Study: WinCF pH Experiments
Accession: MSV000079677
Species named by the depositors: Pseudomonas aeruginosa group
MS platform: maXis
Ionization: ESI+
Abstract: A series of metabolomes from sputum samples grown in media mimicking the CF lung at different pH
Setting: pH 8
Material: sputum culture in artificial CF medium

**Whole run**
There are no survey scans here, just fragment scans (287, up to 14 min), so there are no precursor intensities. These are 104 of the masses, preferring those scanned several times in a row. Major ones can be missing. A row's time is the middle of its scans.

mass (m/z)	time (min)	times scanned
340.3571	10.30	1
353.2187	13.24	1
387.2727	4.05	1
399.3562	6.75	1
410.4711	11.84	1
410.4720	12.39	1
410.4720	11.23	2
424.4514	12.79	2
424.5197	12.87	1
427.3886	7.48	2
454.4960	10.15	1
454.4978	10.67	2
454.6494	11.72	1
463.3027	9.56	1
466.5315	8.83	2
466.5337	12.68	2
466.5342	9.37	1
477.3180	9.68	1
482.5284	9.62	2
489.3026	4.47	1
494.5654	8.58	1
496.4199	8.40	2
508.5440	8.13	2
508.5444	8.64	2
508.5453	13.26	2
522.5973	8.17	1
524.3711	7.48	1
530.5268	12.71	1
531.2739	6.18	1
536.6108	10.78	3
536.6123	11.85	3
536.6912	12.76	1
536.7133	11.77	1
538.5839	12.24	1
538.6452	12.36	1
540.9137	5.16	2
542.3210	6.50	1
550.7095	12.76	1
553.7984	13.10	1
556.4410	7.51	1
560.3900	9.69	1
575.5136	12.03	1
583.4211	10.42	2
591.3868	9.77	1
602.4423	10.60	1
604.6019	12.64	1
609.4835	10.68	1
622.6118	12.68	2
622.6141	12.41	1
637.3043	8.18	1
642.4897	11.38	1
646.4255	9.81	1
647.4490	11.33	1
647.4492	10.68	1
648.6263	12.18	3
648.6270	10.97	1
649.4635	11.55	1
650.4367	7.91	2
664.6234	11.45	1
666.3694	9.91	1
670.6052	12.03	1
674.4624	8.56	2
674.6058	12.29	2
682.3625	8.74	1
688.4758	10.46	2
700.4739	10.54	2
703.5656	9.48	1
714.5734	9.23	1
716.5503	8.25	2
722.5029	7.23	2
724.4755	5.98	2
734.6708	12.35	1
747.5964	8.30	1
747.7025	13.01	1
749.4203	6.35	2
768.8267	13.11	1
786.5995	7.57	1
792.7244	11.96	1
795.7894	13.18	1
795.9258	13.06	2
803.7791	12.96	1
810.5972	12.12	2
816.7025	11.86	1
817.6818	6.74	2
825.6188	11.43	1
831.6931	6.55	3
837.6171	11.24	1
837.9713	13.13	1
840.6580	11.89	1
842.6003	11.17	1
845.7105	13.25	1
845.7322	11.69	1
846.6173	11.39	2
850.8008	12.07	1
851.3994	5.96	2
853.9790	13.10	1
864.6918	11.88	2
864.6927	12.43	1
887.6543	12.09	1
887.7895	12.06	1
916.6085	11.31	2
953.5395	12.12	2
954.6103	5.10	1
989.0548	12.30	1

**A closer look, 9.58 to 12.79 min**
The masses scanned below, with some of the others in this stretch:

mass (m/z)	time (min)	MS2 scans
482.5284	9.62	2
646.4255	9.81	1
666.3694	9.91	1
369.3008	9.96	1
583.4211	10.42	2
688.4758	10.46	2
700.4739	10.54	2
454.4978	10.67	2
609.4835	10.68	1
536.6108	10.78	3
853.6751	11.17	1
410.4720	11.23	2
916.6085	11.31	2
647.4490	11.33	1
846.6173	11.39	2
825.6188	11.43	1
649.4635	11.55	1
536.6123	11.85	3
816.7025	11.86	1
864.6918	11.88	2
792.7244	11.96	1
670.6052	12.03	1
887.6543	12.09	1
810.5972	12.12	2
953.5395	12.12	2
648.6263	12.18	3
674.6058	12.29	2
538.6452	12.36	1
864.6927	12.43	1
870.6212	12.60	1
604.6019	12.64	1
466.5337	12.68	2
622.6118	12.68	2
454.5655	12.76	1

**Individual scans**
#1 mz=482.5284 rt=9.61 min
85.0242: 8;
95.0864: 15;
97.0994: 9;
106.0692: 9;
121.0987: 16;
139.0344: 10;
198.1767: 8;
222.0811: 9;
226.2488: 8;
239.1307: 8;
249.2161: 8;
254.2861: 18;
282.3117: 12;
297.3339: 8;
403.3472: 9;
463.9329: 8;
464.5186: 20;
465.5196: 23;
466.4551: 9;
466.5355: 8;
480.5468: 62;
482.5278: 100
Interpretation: Composition C32H68NO+; not identified further. A better scan would help confirm this.

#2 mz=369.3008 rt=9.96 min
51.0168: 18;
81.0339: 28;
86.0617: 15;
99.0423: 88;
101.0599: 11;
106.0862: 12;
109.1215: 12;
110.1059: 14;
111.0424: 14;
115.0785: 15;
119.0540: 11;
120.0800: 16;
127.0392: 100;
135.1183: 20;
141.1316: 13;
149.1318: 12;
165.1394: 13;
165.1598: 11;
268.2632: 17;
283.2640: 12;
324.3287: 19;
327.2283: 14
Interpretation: Small ions: 165.1394 C10H17N2+, 149.1318 C11H17+, 127.0392 C6H7O3+, 120.0800 C8H10N+, 106.0862 C4H12NO2+, 101.0599 C5H9O2+, 81.0339 C5H5O+. Often a marker: 120.0800 (phenylalanine immonium); isomers are possible.

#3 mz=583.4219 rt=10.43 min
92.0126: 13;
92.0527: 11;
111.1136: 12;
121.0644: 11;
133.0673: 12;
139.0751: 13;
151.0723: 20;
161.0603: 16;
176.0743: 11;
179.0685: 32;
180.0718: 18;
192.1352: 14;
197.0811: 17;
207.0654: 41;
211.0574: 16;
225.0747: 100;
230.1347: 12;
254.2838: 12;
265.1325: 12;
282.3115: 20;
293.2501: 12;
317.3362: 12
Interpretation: Tentative composition C33H59O8+. This ion alone may not settle the call.

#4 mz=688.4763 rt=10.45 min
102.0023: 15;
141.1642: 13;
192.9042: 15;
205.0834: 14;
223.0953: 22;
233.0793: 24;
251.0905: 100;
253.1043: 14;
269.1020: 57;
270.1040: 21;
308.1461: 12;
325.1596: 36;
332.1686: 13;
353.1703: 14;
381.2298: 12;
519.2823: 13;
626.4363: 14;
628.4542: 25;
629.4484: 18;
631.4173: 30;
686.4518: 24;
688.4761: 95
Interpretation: Mass differences fit C2H4O2 to 628.4542. Small ions: 141.1642 C10H21+.

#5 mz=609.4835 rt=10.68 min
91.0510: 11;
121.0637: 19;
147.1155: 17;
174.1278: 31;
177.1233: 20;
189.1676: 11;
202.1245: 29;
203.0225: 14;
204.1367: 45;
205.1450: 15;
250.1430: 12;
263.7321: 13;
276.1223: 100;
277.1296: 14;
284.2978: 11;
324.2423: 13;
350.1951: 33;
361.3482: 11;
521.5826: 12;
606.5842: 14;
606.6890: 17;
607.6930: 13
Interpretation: Small ions: 174.1278 C12H16N+.

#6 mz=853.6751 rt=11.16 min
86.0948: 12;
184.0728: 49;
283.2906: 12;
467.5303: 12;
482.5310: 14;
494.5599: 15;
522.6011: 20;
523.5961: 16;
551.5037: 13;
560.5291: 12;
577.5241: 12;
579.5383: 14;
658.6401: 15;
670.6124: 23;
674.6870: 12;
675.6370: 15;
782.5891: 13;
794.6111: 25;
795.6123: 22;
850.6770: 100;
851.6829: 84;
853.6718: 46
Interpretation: Tentative composition C47H95N2NaO7P+. This ion alone may not settle the call. (p = 0.65).
Peaks: m/z 467.5303 C31H67N2+; m/z 482.5310 C32H68NO+; m/z 853.6718 C47H95N2NaO7P+ precursor

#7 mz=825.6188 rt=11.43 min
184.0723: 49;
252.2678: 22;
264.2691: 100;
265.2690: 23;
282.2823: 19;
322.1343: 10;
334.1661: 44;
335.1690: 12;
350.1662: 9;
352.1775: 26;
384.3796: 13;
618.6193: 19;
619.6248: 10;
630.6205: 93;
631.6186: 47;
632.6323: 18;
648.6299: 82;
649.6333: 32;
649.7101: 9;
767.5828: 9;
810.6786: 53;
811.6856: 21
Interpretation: Not annotated.

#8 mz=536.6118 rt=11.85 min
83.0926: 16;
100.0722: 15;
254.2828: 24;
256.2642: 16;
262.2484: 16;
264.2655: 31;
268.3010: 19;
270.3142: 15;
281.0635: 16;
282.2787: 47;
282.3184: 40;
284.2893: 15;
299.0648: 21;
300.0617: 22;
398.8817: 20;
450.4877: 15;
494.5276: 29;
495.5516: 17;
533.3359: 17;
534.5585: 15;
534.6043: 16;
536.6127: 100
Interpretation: Tentative composition C37H78N+. A better scan would help confirm this. Some main peaks are unassigned, so the spectrum may be mixed.

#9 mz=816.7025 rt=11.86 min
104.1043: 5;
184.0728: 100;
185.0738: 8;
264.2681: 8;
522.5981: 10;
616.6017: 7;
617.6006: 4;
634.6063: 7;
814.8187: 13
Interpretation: Tentatively the lipid SM 42:1;O2 (C47H95N2O6P, [M+H]+). The selected precursor is its M+1 isotope peak. (p = 0.50)

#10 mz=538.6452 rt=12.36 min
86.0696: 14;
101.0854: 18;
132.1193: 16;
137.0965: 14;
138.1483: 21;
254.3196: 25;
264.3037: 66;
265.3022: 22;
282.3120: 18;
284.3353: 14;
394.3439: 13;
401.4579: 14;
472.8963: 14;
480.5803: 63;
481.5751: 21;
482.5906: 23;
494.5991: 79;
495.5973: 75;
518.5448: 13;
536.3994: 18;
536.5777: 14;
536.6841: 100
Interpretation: Small ions: 137.0965 C9H13O+.

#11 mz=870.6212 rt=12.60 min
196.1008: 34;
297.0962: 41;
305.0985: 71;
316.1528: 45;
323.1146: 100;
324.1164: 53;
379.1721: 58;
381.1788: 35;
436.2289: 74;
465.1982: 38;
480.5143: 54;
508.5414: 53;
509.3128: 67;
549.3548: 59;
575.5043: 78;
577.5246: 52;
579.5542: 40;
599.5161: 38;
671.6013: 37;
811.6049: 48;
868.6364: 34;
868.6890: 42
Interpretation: Tentative composition C48H89NO10P+. (p = 0.60).
Peaks: m/z 297.0962 C14H17O7+; m/z 305.0985 C9H22O9P+; m/z 480.5143 C32H66NO+; m/z 508.5414 C34H70NO+; m/z 549.3548 C28H54O8P+; m/z 575.5043 C37H67O4+; m/z 577.5246 C40H67NO+•; m/z 599.5161 C36H72O4P+; m/z 811.6049 C46H86NO8P+•

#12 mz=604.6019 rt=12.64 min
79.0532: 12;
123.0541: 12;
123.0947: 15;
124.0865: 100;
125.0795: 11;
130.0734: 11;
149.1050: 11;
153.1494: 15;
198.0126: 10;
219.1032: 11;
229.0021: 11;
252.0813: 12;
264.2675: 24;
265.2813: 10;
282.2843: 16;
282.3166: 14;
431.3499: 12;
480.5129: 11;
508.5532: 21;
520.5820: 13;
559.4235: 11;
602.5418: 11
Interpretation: Tentative composition C40H78NO2+. Some main peaks are unassigned, so the spectrum may be mixed.

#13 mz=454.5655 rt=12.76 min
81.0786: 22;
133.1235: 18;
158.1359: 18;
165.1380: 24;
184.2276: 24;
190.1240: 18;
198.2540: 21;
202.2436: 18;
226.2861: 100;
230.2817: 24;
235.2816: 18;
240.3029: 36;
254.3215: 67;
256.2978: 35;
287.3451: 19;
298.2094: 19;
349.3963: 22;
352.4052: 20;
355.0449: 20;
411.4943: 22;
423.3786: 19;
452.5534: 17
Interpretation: Small ions: 165.1380 C10H17N2+.

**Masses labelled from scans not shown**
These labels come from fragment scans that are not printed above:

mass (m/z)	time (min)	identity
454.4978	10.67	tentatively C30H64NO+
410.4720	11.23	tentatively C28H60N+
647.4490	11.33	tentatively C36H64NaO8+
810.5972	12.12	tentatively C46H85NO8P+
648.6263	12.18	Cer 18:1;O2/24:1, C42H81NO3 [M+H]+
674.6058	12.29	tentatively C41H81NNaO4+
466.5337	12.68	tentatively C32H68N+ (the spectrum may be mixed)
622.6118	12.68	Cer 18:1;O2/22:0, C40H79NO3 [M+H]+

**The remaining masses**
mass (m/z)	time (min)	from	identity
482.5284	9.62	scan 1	probably C32H68NO+
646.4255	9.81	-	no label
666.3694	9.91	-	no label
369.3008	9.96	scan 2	no label
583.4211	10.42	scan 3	tentatively C33H59O8+
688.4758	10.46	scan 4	no label
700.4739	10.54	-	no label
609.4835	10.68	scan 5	no label
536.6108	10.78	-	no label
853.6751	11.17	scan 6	tentatively C47H95N2NaO7P+
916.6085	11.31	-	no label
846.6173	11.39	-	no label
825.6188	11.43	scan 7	no label
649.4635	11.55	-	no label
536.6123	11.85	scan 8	tentatively C37H78N+ (the spectrum may be mixed)
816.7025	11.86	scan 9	perhaps an isotope peak of C47H96N2O6P+
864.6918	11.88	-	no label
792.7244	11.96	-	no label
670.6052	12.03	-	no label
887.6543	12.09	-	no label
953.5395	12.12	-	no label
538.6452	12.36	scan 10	no label
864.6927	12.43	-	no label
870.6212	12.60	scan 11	tentatively C48H89NO10P+
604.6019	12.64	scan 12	tentatively C40H78NO2+ (the spectrum may be mixed)
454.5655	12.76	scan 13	no label